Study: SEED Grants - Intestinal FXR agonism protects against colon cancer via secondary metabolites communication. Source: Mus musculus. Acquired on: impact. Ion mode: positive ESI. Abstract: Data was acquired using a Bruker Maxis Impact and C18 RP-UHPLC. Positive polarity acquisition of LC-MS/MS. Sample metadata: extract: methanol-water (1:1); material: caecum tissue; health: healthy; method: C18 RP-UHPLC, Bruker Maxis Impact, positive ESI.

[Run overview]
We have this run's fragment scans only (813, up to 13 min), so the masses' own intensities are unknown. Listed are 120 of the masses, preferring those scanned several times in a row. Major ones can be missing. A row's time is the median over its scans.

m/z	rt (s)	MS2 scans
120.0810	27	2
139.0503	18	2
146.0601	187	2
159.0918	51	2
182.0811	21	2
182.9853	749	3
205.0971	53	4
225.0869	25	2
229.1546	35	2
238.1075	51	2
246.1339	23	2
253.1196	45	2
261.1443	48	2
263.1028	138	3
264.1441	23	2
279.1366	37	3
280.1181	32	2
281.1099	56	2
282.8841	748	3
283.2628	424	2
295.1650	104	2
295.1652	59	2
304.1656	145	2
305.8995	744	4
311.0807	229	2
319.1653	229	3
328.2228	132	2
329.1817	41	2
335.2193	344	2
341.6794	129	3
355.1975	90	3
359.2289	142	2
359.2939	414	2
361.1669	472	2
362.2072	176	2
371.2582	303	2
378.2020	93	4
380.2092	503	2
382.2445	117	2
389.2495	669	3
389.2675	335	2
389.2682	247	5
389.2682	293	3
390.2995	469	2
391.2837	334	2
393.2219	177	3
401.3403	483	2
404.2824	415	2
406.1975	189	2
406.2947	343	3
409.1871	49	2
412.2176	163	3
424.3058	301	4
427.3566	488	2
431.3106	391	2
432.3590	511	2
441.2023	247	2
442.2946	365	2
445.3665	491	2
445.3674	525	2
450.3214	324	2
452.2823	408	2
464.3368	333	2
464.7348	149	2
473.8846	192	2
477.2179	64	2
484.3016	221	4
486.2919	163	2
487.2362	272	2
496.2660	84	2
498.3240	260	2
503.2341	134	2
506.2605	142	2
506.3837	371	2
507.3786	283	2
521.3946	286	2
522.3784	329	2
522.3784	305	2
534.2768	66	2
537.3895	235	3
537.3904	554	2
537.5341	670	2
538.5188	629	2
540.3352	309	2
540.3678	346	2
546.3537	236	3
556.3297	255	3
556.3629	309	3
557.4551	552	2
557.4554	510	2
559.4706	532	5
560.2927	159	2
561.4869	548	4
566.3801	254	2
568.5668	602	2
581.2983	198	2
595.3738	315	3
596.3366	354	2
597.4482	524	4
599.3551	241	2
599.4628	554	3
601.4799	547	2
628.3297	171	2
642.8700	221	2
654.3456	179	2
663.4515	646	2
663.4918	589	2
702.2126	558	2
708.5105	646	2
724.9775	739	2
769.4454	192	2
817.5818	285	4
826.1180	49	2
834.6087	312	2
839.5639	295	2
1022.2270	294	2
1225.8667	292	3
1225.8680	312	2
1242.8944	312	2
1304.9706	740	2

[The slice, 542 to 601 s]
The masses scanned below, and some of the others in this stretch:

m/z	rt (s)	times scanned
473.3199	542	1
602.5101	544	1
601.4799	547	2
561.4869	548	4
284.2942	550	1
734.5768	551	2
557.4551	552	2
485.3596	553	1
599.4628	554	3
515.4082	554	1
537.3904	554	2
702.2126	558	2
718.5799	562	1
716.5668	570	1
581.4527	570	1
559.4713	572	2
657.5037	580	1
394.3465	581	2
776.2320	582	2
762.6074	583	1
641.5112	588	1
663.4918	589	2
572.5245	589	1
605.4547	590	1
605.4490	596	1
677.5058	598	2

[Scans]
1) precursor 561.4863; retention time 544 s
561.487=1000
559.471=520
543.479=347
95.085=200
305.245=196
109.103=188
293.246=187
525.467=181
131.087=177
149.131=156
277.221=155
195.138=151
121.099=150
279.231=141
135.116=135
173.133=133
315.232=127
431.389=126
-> Best ion formula, uncertain: C36H65O4+.

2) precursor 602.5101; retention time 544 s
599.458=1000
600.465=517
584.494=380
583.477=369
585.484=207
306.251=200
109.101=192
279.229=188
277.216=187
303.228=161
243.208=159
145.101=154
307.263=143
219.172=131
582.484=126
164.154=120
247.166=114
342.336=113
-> Neutral losses: NH3 to 585.484. Small ions: 145.101 C11H13+, 109.101 C8H13+. No formula scored well. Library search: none.

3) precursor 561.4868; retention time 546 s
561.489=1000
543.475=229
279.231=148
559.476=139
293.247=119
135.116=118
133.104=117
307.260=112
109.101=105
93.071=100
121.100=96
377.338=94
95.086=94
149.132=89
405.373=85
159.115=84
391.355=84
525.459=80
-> Best ion formula, uncertain: C36H65O4+.

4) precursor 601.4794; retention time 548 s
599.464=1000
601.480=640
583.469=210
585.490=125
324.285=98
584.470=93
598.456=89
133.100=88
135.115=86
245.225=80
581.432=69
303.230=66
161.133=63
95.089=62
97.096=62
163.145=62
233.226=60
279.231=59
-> Neutral losses: H2O to 583.469. Candidate ion formulas, none certain: C33H65N2O7+ 0.51; C36H66NaO5+ 0.09. The first would be C33H64N2O7 as [M+H]+. Under C33H65N2O7+: fragments: 583.469 C33H63N2O6+, 279.231 C18H31O2+, 233.226 C17H29+, 161.133 C12H17+, 133.100 C10H13+. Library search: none.

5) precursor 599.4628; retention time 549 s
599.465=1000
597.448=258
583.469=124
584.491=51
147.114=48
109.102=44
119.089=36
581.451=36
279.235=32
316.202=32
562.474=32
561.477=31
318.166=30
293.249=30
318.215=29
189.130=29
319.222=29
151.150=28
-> Neutral losses: H2O to 581.451. Small ions: 109.102 C8H13+. No formula scored well. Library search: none.

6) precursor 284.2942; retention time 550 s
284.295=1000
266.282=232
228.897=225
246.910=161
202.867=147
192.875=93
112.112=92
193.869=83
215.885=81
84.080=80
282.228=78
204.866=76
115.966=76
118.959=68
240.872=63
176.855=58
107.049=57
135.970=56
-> Best ion formula, uncertain: C18H38NO+.

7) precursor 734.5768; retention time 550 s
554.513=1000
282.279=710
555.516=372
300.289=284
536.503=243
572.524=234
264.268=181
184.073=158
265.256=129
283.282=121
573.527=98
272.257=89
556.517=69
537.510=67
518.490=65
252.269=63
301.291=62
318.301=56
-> Ion C40H80NO10+, likely [M+H]+ of C40H79NO10; structure open. (p = 0.96).
Peak formulas, by exact mass: 252.269 = C17H34N+; 264.268 = C18H34N+; 282.279 = C18H36NO+; 300.289 = C18H38NO2+; 536.503 = C34H66NO3+; 554.513 = C34H68NO4+; 572.524 = C34H70NO5+

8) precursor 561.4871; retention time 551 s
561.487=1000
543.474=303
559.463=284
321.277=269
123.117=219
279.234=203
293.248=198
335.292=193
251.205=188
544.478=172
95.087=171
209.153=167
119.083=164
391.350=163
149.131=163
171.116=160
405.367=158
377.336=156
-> Best ion formula, uncertain: C36H65O4+.

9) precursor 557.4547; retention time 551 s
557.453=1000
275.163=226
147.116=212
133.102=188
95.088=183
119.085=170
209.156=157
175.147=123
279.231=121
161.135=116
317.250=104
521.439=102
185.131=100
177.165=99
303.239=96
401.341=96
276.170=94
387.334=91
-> Best ion formula, uncertain: C36H61O4+. This scan alone may not settle the call.

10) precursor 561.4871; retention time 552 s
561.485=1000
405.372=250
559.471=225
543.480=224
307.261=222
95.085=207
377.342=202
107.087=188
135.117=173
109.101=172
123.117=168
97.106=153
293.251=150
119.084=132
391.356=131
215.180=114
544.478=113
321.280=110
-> Ion formula C36H65O4+; adduct and structure open.

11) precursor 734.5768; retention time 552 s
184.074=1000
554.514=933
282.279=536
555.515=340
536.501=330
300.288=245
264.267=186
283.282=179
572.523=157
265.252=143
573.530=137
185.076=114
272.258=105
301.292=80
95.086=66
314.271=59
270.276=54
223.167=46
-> Neutral losses: C6H10O5 to 572.523, C6H12O6 to 554.514. No formula scored well. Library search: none.

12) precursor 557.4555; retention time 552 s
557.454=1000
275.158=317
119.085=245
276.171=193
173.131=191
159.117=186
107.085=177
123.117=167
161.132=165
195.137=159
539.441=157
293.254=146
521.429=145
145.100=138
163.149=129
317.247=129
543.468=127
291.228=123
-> Best ion formula, uncertain: C36H61O4+.

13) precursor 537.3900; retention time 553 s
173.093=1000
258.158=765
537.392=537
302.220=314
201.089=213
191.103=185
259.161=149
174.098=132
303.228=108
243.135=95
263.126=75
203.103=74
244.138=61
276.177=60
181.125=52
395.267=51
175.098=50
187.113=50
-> Best ion formula, uncertain: C33H54NaO4+. Another ion of the same compound would help confirm this. (p = 0.76).
Peak formulas, by exact mass: 173.093 = C10H14NaO+; 201.089 = C11H14NaO2+; 243.135 = C14H20NaO2+; 258.158 = C15H23NaO2+•; 263.126 = C13H20NaO4+; 537.392 = C33H54NaO4+ precursor

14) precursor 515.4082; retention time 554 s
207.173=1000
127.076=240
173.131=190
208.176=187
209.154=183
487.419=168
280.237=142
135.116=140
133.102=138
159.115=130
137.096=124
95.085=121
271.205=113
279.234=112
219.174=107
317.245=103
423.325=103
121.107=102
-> Ion formula C33H55O4+; adduct and structure open. This scan alone may not settle the call.

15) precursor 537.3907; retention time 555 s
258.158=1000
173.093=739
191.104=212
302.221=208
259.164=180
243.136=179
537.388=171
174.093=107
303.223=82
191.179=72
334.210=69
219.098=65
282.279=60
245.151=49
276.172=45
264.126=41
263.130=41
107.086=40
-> Best ion formula, uncertain: C33H54NaO4+. Another ion of the same compound would help confirm this. (p = 0.86).
Peak formulas, by exact mass: 173.093 = C10H14NaO+; 191.104 = C10H16NaO2+; 191.179 = C14H23+; 243.136 = C14H20NaO2+; 245.151 = C14H22NaO2+; 258.158 = C15H23NaO2+•; 537.388 = C33H54NaO4+ precursor

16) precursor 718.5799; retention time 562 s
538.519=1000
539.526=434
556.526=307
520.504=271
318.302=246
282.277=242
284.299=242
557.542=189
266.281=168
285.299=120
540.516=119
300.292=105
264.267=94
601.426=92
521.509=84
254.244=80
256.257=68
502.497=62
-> Ion formula C40H80NO9+; adduct and structure open. This scan alone may not settle the call.

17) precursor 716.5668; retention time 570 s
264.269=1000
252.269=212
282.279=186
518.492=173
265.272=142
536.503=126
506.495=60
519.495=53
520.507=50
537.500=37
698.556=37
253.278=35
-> Ion C40H78NO9+, likely [M+H]+ of C40H77NO9; structure open. (p = 1.00).
Peak formulas, by exact mass: 252.269 = C17H34N+; 264.269 = C18H34N+; 282.279 = C18H36NO+; 518.492 = C34H64NO2+; 520.507 = C34H66NO2+; 536.503 = C34H66NO3+

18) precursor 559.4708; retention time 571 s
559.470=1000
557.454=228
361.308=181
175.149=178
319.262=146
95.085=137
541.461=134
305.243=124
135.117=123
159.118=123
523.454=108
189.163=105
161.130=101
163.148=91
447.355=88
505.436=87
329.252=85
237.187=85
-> Neutral losses: H2O to 541.461. Small ions: 163.148 C12H19+, 135.117 C10H15+. No formula scored well. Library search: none.

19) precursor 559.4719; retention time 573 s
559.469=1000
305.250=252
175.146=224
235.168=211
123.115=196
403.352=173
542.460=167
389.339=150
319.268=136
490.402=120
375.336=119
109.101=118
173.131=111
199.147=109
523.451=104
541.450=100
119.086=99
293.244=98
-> Best ion formula, uncertain: C36H63O4+.

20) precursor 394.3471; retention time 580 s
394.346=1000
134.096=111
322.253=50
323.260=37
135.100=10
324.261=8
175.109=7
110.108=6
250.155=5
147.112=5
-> Likely DODPA, CC(C)(C)CC(C)(C)c1ccc(Nc2ccc(C(C)(C)CC(C)(C)C)cc2)cc1 (C28H43N, [M+H]+). (p = 0.70).
Peak formulas, by exact mass: 134.096 = C9H12N+; 322.253 = C23H32N+ (piece *C(C)(C)c1ccc(Nc2ccc(C(C)(C)CC(C)(C)C)cc2)cc1); 323.260 = C23H33N+•; 394.346 = C28H44N+ precursor
Chance of each structure for C28H43N [M+H]+: DODPA, CC(C)(C)CC(C)(C)c1ccc(Nc2ccc(C(C)(C)CC(C)(C)C)cc2)cc1: 70%; CCCCCC(C)(C)c1ccc(Nc2ccc(C(C)(C)CCCCC)cc2)cc1: 12%; CCC(C)(C)C(C)(C)c1ccc(Nc2ccc(C(C)(C)C(C)(C)CC)cc2)cc1: 4%; something else: 14%

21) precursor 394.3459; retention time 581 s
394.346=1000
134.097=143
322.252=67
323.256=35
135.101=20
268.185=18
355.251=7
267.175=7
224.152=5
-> Ion C28H44N+, likely [M+H]+ of C28H43N; structure open. This scan alone may not settle the call. (p = 0.91).
Peak formulas, by exact mass: 134.097 = C9H12N+; 322.252 = C23H32N+ (C5H12 lost); 394.346 = C28H44N+ precursor

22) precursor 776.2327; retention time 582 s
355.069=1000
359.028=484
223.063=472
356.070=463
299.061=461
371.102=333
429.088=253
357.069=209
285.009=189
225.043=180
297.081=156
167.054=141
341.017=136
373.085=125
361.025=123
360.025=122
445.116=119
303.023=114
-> Likely siloxane background ion. (p = 0.95)

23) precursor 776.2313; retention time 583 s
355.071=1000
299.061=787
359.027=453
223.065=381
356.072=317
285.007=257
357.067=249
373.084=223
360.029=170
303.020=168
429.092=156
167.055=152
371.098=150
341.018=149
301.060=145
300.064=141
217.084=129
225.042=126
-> Likely siloxane background ion. (p = 0.95)

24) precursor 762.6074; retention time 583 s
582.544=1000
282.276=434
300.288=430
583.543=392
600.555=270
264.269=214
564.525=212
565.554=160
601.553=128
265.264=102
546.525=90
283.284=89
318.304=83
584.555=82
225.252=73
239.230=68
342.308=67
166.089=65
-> Ion C42H84NO10+, likely [M+H]+ of C42H83NO10; structure open. This scan alone may not settle the call. (p = 0.90).
Peak formulas, by exact mass: 264.269 = C18H34N+; 564.525 = C40H68O+•; 565.554 = C37H73O3+; 582.544 = C36H72NO4+; 583.543 = C40H71O2+; 600.555 = C36H74NO5+

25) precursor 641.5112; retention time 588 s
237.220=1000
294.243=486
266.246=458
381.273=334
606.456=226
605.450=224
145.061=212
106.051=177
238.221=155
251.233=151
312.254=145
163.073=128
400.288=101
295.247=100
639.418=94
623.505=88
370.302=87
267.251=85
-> Best ion formula, uncertain: C36H69N2O7+. This scan alone may not settle the call.

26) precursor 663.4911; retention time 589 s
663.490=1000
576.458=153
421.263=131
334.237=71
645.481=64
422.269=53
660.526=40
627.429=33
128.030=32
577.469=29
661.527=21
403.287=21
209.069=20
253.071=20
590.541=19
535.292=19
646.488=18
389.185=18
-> Best ion formula, uncertain: C36H68N2NaO7+.

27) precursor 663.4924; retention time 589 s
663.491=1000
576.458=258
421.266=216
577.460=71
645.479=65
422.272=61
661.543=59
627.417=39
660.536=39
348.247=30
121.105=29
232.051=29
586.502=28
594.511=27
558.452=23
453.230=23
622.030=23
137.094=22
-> Best ion formula, uncertain: C36H68N2NaO7+. This scan alone may not settle the call. (p = 0.83).
Peak formulas, by exact mass: 137.094 = C7H14NaO+; 421.266 = C21H38N2NaO5+; 558.452 = C35H60NO4+; 576.458 = C33H63NNaO5+ (C3H5NO2 lost); 586.502 = C34H68NO6+ (C2NNaO lost); 594.511 = C36H68NO5+ (NNaO2 lost); 645.479 = C36H66N2NaO6+ (H2O lost); 663.491 = C36H68N2NaO7+ precursor
Chance of each structure for C36H68N2O7 [M+Na]+: CC(C)CCCCCCCCCCCC(=O)OC(CCCCCCCCCCC(C)C)CC(=O)NCC(=O)NC(CO)C(=O)O: 28%; Topostin D (D640), CCCCCCCCCCCCCC(CC(=O)NCC(=O)NC(CO)C(=O)O)OC(=O)CCCCCCCCCCCC(C)C: 8%; something else: 64%

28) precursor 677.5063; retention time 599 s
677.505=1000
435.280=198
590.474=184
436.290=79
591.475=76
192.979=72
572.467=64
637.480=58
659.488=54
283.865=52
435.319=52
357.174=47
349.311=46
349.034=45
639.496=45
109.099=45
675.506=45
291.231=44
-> Ion formula C37H70N2NaO7+; adduct and structure open. This scan alone may not settle the call.

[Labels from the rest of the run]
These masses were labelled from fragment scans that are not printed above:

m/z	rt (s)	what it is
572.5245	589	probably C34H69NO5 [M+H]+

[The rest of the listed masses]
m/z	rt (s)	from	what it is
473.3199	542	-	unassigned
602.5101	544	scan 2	unassigned
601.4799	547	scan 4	unassigned
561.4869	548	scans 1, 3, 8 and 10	tentatively C36H65O4+
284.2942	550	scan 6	tentatively C18H38NO+
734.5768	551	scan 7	probably C40H79NO10 [M+H]+
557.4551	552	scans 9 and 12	tentatively C36H61O4+
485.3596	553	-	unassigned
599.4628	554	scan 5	unassigned
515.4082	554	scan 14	probably C33H55O4+
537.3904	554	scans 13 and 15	tentatively C33H54NaO4+
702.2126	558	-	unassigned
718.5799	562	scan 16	probably C40H80NO9+
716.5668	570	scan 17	probably C40H77NO9 [M+H]+
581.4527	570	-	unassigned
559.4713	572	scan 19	tentatively C36H63O4+
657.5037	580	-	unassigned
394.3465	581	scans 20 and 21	likely DODPA, C28H43N [M+H]+, usually a lab contaminant
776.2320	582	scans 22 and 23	probably a siloxane background ion
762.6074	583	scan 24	probably C42H83NO10 [M+H]+
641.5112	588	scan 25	tentatively C36H69N2O7+
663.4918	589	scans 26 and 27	tentatively C36H68N2NaO7+
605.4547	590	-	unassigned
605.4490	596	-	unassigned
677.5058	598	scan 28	probably C37H70N2NaO7+